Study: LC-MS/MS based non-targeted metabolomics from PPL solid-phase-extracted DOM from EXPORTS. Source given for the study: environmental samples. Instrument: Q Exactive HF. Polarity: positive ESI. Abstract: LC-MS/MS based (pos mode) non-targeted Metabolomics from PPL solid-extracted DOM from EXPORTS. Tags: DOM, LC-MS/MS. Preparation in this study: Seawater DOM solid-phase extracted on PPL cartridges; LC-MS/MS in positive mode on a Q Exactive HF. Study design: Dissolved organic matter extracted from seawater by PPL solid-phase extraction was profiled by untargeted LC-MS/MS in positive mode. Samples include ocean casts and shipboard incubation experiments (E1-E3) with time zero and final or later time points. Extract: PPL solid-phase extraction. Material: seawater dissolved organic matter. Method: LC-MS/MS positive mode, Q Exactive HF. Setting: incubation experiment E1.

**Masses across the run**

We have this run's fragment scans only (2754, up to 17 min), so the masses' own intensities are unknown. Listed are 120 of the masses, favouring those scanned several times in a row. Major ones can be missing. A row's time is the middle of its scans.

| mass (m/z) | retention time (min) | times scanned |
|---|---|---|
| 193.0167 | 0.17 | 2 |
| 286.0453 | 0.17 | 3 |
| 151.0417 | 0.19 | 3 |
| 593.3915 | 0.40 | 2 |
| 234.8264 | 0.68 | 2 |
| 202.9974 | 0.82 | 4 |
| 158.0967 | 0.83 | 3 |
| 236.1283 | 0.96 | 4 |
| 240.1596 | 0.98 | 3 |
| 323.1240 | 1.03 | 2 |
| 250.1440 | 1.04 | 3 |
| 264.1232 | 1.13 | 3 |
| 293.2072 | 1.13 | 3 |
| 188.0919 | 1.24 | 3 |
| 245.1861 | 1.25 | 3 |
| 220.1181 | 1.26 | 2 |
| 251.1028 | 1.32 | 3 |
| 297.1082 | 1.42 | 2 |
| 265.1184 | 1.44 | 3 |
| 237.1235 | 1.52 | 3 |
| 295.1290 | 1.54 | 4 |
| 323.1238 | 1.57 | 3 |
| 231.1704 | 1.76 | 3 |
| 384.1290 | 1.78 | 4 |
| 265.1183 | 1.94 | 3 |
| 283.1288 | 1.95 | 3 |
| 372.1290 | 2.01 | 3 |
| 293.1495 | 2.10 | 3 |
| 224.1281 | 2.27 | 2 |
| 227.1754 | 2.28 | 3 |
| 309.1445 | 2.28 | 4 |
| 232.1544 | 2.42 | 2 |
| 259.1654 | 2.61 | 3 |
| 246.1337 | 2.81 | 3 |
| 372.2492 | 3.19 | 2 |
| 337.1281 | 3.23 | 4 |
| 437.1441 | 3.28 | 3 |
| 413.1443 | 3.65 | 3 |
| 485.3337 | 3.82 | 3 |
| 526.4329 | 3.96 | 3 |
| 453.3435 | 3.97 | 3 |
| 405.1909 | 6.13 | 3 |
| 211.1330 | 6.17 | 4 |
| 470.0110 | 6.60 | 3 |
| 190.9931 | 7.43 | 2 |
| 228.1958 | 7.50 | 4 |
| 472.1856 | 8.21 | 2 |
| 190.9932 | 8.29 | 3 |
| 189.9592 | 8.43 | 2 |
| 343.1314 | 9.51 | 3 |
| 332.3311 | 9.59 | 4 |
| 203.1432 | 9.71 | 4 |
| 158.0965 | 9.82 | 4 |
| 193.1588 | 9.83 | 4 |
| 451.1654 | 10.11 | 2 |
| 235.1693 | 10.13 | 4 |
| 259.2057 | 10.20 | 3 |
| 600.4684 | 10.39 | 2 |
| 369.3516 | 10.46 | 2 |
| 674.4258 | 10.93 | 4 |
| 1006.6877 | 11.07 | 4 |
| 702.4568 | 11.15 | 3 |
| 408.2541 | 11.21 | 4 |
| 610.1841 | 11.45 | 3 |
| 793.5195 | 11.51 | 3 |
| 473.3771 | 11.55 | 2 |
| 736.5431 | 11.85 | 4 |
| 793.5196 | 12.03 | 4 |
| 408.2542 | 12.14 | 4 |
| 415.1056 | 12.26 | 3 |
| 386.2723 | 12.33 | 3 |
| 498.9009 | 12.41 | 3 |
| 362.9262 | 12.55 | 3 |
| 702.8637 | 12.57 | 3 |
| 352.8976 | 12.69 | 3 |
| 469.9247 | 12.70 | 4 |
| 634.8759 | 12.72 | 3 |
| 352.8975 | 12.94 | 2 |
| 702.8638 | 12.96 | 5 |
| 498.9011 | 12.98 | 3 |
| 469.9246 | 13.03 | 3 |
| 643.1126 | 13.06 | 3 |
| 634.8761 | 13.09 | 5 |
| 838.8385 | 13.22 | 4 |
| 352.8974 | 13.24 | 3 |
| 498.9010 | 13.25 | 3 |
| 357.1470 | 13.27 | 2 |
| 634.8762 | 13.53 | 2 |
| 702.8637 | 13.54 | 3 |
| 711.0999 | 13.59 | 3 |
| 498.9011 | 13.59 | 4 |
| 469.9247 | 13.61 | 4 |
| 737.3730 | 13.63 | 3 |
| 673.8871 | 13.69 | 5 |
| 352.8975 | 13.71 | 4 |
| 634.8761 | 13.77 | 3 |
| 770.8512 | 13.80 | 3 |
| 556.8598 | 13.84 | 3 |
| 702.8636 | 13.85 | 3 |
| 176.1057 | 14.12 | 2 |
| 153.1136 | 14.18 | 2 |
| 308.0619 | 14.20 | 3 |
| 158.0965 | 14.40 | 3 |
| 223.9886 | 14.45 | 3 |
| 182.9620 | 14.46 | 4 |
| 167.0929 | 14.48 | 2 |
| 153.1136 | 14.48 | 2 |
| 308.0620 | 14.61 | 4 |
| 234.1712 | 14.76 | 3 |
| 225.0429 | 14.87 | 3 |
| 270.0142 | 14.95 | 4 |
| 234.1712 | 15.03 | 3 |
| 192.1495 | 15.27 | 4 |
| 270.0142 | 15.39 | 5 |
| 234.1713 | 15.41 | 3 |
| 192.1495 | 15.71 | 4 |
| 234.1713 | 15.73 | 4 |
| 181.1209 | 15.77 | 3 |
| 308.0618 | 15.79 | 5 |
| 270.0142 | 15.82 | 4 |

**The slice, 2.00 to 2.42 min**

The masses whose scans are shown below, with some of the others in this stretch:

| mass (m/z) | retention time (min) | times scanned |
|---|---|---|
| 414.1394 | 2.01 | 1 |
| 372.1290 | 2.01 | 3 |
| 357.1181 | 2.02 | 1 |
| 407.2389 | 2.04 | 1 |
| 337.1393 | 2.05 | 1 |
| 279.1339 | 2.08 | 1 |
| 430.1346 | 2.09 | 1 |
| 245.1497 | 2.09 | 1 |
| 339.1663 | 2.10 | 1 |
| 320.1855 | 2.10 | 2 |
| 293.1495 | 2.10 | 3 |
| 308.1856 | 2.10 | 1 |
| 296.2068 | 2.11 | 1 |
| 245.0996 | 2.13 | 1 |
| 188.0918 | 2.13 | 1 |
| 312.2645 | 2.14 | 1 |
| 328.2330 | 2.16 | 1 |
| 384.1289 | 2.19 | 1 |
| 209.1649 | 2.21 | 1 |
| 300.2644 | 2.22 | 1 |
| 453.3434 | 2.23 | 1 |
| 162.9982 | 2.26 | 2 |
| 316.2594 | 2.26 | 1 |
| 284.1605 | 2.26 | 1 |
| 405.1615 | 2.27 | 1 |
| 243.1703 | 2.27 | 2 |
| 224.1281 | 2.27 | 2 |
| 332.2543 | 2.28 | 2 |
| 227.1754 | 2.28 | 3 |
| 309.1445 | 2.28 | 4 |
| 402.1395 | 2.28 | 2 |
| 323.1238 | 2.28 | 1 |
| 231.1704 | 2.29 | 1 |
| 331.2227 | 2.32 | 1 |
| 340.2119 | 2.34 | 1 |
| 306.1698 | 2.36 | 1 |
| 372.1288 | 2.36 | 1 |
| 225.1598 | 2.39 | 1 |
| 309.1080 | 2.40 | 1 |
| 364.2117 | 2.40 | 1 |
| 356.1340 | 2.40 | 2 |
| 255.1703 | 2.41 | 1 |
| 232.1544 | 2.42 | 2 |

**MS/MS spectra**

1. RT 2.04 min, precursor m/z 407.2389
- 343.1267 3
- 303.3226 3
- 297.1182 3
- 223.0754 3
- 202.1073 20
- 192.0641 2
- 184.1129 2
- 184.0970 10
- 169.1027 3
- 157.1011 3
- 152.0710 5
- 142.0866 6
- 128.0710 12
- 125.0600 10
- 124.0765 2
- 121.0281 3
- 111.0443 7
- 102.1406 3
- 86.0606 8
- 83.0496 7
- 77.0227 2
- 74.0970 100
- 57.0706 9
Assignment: Tentative formulas, best first: C18H35N2O8+, score 0.44. Fragments with one fitting formula: 152.0710 C8H10NO2+, 142.0866 C7H12NO2+, 128.0710 C6H10NO2+, 125.0600 C7H9O2+, 111.0443 C6H7O2+, 86.0606 C4H8NO+, 83.0496 C5H7O+, 74.0970 C4H12N+.

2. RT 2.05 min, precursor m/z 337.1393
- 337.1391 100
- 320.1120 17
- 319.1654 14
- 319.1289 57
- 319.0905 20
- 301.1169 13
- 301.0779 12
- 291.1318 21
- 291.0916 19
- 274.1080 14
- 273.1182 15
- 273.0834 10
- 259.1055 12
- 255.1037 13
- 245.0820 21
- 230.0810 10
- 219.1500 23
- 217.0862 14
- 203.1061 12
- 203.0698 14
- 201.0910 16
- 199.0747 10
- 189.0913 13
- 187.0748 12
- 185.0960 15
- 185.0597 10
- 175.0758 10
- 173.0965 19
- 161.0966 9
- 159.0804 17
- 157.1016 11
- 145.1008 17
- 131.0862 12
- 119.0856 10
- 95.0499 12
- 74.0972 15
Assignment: Likely formula C16H20N2O6 ([M+H]+, ion C16H21N2O6+).
Peak assignments:
- m/z 337.1391 C16H21N2O6+ precursor
- m/z 319.1289 C16H19N2O5+ (H2O lost)
- m/z 274.1080 C15H16NO4+ (CH5NO2 lost)
- m/z 259.1055 C11H17NO6+•
- m/z 245.0820 C14H13O4+ (C2H8N2O2 lost)
- m/z 230.0810 C13H12NO3+
- m/z 219.1500 C13H19N2O+
- m/z 217.0862 C13H13O3+
- m/z 201.0910 C13H13O2+
- m/z 189.0913 C12H13O2+
- m/z 185.0960 C13H13O+
- m/z 185.0597 C12H9O2+
- m/z 175.0758 C11H11O2+
- m/z 173.0965 C12H13O+
- m/z 161.0966 C11H13O+
- m/z 159.0804 C11H11O+
- m/z 157.1016 C12H13+
- m/z 145.1008 C11H13+
- m/z 131.0862 C10H11+
- m/z 119.0856 C9H11+
- m/z 95.0499 C6H7O+
- m/z 74.0972 C4H12N+

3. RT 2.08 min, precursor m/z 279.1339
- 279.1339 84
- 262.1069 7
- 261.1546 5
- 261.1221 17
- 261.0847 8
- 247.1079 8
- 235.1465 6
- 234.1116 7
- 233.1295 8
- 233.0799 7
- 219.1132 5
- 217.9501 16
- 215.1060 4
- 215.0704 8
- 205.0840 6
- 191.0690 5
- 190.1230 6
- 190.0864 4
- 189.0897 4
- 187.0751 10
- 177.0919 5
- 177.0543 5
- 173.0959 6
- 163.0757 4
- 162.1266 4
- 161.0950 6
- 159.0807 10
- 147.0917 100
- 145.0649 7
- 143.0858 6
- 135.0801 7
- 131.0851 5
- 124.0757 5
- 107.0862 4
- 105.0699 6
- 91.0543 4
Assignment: Likely formula C14H18N2O4 ([M+H]+, ion C14H19N2O4+). Likely class: Nucleoside and nucleotide analogues.
Possible structures for C14H18N2O4 [M+H]+ (probability):
- alpha-ribazole, Cc1cc2ncn(C3OC(CO)C(O)C3O)c2cc1C (0.49)
- other (0.51)
Peak assignments:
- m/z 279.1339 C14H19N2O4+ precursor
- m/z 247.1079 C13H15N2O3+ (CH4O lost)
- m/z 233.1295 C13H17N2O2+ (CH2O2 lost)
- m/z 219.1132 C12H15N2O2+ (C2H4O2 lost)
- m/z 215.0704 C13H11O3+
- m/z 190.1230 C12H16NO+ (C2H3NO3 lost)
- m/z 190.0864 C11H12NO2+ (C3H7NO2 lost)
- m/z 187.0751 C12H11O2+ (C2H8N2O2 lost)
- m/z 177.0919 C11H13O2+
- m/z 177.0543 C10H9O3+
- m/z 173.0959 C12H13O+
- m/z 163.0757 C10H11O2+
- m/z 159.0807 C11H11O+
- m/z 147.0917 C9H11N2+
- m/z 145.0649 C10H9O+
- m/z 143.0858 C11H11+
- m/z 135.0801 C9H11O+
- m/z 131.0851 C10H11+
- m/z 124.0757 C7H10NO+
- m/z 107.0862 C8H11+
- m/z 105.0699 C8H9+
- m/z 91.0543 C7H7+

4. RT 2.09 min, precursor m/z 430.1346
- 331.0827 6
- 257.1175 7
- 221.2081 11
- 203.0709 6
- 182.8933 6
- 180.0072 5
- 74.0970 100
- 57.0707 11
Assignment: Best ion formula, uncertain: C22H25ClN3O2S+. This scan alone may not settle the call.
Peak assignments:
- m/z 74.0970 C4H12N+
- m/z 57.0707 C4H9+

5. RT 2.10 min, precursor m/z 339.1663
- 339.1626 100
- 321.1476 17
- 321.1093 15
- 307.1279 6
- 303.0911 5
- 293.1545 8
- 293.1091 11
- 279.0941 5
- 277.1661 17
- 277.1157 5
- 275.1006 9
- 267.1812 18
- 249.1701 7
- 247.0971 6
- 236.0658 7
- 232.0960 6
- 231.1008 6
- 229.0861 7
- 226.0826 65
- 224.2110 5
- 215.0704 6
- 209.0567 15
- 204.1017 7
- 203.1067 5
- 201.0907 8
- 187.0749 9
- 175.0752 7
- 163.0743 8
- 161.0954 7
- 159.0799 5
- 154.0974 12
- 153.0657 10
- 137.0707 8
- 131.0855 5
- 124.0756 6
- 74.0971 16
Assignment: Tentative formulas, best first: C15H23N4O5+, score 0.17. Fragments with one fitting formula: 131.0855 C10H11+, 124.0756 C7H10NO+, 74.0971 C4H12N+.

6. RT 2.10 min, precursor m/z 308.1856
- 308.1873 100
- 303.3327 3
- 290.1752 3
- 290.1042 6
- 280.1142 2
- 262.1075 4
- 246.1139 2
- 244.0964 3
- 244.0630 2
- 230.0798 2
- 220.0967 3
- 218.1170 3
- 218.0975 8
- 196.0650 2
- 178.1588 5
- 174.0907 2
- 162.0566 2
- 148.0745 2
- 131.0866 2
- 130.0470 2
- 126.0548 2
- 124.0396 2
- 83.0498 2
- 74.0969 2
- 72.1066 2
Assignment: Best ion formula, uncertain: C17H26NO4+. This scan alone may not settle the call.

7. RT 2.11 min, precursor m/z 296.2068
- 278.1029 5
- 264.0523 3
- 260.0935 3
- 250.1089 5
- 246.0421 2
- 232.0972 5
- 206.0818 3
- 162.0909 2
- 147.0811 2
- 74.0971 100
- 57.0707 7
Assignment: Tentative formulas, best first: C13H30NO6+, score 0.40. Fragments with one fitting formula: 74.0971 C4H12N+.

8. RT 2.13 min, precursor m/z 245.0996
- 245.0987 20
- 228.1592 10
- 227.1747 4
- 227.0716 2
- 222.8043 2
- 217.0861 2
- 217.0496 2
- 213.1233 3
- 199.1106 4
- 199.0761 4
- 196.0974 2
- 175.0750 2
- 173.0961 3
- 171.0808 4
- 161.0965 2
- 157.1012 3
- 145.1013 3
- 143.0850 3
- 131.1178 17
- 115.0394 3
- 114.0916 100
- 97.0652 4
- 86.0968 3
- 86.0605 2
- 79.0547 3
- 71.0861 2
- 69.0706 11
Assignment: Best ion formula, uncertain: C9H18NaO6+. This ion alone may not settle the call. Some main peaks are unassigned, so the spectrum may be mixed.

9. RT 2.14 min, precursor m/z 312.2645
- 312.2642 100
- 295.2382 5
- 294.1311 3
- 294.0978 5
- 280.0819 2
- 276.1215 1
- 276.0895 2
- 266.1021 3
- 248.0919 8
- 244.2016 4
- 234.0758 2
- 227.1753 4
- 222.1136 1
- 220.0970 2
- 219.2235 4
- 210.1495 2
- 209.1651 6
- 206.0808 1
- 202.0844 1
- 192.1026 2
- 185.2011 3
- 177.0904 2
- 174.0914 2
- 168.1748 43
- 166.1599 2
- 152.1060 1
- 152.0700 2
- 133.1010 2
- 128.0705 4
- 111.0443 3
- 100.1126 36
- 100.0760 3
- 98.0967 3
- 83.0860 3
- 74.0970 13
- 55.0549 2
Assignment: Best ion formula, uncertain: C17H34N3O2+.
Peak assignments:
- m/z 312.2642 C17H34N3O2+ precursor
- m/z 295.2382 C17H31N2O2+ (NH3 lost)
- m/z 244.2016 C12H26N3O2+ (C5H8 lost)
- m/z 227.1753 C12H23N2O2+ (C5H11N lost)
- m/z 210.1495 C12H20NO2+
- m/z 209.1651 C12H21N2O+
- m/z 185.2011 C11H25N2+
- m/z 168.1748 C11H22N+
- m/z 133.1010 C10H13+
- m/z 128.0705 C6H10NO2+
- m/z 111.0443 C6H7O2+
- m/z 100.1126 C6H14N+
- m/z 100.0760 C5H10NO+
- m/z 98.0967 C6H12N+
- m/z 83.0860 C6H11+
- m/z 74.0970 C4H12N+
- m/z 55.0549 C4H7+

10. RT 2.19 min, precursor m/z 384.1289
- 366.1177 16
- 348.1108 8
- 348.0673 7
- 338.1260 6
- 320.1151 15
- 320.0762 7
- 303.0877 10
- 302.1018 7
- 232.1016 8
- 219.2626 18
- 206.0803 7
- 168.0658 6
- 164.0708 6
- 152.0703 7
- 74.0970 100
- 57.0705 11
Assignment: Best ion formula, uncertain: C17H22NO9+. This scan alone may not settle the call.
Peak assignments:
- m/z 303.0877 C16H15O6+
- m/z 168.0658 C8H10NO3+
- m/z 164.0708 C9H10NO2+
- m/z 152.0703 C8H10NO2+
- m/z 74.0970 C4H12N+
- m/z 57.0705 C4H9+

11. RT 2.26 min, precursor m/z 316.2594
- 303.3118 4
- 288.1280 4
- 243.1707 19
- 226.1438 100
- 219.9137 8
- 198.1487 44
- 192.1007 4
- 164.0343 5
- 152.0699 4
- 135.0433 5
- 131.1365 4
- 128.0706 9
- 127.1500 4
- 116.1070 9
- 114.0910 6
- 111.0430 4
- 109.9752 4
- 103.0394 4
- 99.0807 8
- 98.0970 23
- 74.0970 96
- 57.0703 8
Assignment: Fragments with one fitting formula: 128.0706 C6H10NO2+, 116.1070 C6H14NO+, 99.0807 C6H11O+, 98.0970 C6H12N+, 74.0970 C4H12N+, 57.0703 C4H9+.

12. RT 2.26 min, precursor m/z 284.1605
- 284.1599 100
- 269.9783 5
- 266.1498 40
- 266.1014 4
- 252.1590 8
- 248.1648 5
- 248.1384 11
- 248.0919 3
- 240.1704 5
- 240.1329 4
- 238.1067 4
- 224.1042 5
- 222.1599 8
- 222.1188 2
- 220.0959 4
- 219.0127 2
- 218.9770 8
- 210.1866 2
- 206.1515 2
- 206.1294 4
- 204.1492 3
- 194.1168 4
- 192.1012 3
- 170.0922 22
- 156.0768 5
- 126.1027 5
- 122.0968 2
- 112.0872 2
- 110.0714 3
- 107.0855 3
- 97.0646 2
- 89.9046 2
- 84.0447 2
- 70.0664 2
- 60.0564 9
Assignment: Best ion formula, uncertain: C13H22N3O4+. This ion alone may not settle the call.
Peak assignments:
- m/z 284.1599 C13H22N3O4+ precursor
- m/z 266.1498 C13H20N3O3+ (H2O lost)
- m/z 240.1704 C12H22N3O2+ (CO2 lost)
- m/z 224.1042 C10H14N3O3+ (C3H8O lost)
- m/z 222.1599 C12H20N3O+ (CH2O3 lost)
- m/z 206.1294 C11H16N3O+ (C2H6O3 lost)
- m/z 204.1492 C12H18N3+ (CH4O4 lost)
- m/z 170.0922 C7H12N3O2+
- m/z 156.0768 C6H10N3O2+
- m/z 126.1027 C6H12N3+
- m/z 122.0968 C8H12N+
- m/z 112.0872 C5H10N3+
- m/z 110.0714 C5H8N3+
- m/z 107.0855 C8H11+
- m/z 97.0646 C6H9O+
- m/z 84.0447 C4H6NO+

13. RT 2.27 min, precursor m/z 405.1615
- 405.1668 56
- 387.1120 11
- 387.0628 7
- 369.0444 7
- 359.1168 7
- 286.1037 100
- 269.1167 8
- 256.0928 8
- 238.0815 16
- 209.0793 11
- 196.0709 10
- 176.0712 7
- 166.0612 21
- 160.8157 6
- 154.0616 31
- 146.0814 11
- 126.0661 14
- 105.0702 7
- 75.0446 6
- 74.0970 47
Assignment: Tentative formulas, best first: C15H25N4O9+, score 0.42. Fragments with one fitting formula: 166.0612 C7H8N3O2+, 154.0616 C6H8N3O2+, 146.0814 C6H12NO3+, 126.0661 C5H8N3O+, 105.0702 C8H9+, 75.0446 C3H7O2+, 74.0970 C4H12N+.

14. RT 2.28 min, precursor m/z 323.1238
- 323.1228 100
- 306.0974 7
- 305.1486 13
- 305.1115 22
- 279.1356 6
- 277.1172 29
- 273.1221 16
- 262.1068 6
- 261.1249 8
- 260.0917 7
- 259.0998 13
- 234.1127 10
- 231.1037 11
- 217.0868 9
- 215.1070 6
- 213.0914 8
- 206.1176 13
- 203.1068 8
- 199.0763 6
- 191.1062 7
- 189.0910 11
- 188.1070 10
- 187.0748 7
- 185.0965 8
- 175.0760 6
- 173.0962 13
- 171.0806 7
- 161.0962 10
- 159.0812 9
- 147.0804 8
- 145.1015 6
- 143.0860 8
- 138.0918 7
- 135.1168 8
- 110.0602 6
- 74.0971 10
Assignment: Best ion formula, uncertain: C15H19N2O6+. This scan alone may not settle the call.
Peak assignments:
- m/z 323.1228 C15H19N2O6+ precursor
- m/z 306.0974 C15H16NO6+ (NH3 lost)
- m/z 279.1356 C14H19N2O4+ (CO2 lost)
- m/z 261.1249 C14H17N2O3+ (CH2O3 lost)
- m/z 260.0917 C14H14NO4+ (CH5NO2 lost)
- m/z 234.1127 C13H16NO3+ (C2H3NO3 lost)
- m/z 217.0868 C13H13O3+
- m/z 215.1070 C14H15O2+
- m/z 213.0914 C14H13O2+
- m/z 206.1176 C12H16NO2+
- m/z 203.1068 C13H15O2+
- m/z 199.0763 C13H11O2+
- m/z 189.0910 C12H13O2+
- m/z 188.1070 C12H14NO+
- m/z 185.0965 C13H13O+
- m/z 175.0760 C11H11O2+
- m/z 173.0962 C12H13O+
- m/z 171.0806 C12H11O+
- m/z 161.0962 C11H13O+
- m/z 159.0812 C11H11O+
- m/z 147.0804 C10H11O+
- m/z 145.1015 C11H13+
- m/z 143.0860 C11H11+
- m/z 138.0918 C8H12NO+
- m/z 135.1168 C10H15+
- m/z 110.0602 C6H8NO+
- m/z 74.0971 C4H12N+

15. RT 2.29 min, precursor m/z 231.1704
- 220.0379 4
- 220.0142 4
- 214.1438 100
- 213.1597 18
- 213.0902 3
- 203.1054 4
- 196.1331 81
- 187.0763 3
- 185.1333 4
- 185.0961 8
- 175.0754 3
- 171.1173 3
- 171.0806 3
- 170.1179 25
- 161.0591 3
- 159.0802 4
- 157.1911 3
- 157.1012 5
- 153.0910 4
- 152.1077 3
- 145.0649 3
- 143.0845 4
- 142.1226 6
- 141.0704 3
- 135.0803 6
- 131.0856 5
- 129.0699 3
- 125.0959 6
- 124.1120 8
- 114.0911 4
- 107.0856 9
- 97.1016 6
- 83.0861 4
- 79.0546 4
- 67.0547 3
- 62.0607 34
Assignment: Tentatively N'-(2-hydroxyethyl)nonanediamide, NC(=O)CCCCCCCC(=O)NCCO (C11H22N2O3, [M+H]+).
Possible structures for C11H22N2O3 [M+H]+ (probability):
- N'-(2-hydroxyethyl)nonanediamide, NC(=O)CCCCCCCC(=O)NCCO (0.51)
- other (0.49)
Peak assignments:
- m/z 214.1438 C11H20NO3+ (NH3 lost)
- m/z 213.1597 C11H21N2O2+ (H2O lost)
- m/z 196.1331 C11H18NO2+ (H2O + NH3 lost)
- m/z 170.1179 C9H16NO2+ (C2H7NO lost)
- m/z 142.1226 C8H16NO+ (C3H7NO2 lost)
- m/z 135.0803 C9H11O+
- m/z 131.0856 C10H11+
- m/z 125.0959 C8H13O+
- m/z 124.1120 C8H14N+
- m/z 107.0856 C8H11+
- m/z 97.1016 C7H13+
- m/z 83.0861 C6H11+
- m/z 79.0546 C6H7+
- m/z 62.0607 C2H8NO+

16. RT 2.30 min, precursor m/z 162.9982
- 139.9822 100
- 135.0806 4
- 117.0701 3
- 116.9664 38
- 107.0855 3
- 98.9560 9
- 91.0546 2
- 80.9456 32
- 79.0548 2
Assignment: Reads as inorganic or metal-containing ion.

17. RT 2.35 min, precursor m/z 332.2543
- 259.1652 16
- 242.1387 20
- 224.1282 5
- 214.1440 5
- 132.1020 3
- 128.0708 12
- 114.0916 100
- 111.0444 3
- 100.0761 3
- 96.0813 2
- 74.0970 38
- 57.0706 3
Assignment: Best ion formula, uncertain: C16H34N3O4+.
Peak assignments:
- m/z 259.1652 C12H23N2O4+ (C4H11N lost)
- m/z 214.1440 C11H20NO3+
- m/z 128.0708 C6H10NO2+
- m/z 114.0916 C6H12NO+
- m/z 74.0970 C4H12N+

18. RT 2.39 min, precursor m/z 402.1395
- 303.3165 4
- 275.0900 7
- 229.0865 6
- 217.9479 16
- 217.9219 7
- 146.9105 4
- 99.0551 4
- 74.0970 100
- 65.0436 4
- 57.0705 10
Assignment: Best ion formula, uncertain: C17H24NO10+. This ion alone may not settle the call.
Peak assignments:
- m/z 229.0865 C14H13O3+
- m/z 74.0970 C4H12N+
- m/z 57.0705 C4H9+

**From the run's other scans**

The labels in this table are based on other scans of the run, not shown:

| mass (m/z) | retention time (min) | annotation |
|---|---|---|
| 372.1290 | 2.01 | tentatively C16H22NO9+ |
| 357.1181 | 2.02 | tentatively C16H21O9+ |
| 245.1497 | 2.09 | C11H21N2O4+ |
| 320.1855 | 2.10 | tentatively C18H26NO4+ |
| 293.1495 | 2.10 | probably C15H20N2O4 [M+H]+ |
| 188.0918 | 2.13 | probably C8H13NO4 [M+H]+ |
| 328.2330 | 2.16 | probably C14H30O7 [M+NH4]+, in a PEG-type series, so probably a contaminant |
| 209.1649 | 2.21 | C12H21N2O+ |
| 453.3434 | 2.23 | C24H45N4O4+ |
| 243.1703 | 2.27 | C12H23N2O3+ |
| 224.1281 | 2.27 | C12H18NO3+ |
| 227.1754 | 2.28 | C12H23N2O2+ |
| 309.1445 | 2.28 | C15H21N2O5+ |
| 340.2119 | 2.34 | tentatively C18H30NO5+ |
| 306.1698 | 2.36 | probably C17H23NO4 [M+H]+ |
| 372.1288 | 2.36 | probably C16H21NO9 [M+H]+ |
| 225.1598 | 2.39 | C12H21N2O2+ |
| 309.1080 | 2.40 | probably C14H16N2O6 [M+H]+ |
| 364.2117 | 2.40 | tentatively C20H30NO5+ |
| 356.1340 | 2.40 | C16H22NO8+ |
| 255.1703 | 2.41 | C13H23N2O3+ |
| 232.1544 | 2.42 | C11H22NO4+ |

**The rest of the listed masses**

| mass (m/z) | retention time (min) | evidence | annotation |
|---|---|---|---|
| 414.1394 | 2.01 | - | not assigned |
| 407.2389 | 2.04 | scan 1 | not assigned |
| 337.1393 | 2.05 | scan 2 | probably C16H20N2O6 [M+H]+ |
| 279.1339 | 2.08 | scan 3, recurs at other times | probably C14H18N2O4 [M+H]+ (perhaps background, or a peak's tail) |
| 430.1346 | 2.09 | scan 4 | tentatively C22H25ClN3O2S+ |
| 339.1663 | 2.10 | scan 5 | not assigned |
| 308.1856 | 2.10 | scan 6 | tentatively C17H26NO4+ |
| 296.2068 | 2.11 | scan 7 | not assigned |
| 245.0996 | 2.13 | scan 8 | tentatively C9H18NaO6+ (the spectrum may be mixed) |
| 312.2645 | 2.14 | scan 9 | tentatively C17H34N3O2+ |
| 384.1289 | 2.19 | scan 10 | tentatively C17H22NO9+ |
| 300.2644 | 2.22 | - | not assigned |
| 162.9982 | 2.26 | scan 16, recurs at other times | probably an inorganic or metal-containing ion (perhaps background, or a peak's tail) |
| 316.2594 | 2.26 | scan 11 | not assigned |
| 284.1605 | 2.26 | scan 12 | tentatively C13H22N3O4+ |
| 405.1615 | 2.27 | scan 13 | not assigned |
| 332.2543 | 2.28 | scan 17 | tentatively C16H34N3O4+ |
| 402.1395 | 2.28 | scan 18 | tentatively C17H24NO10+ |
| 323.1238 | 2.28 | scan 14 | tentatively C15H19N2O6+ |
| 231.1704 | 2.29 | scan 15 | tentatively N'-(2-hydroxyethyl)nonanediamide, C11H22N2O3 [M+H]+ |
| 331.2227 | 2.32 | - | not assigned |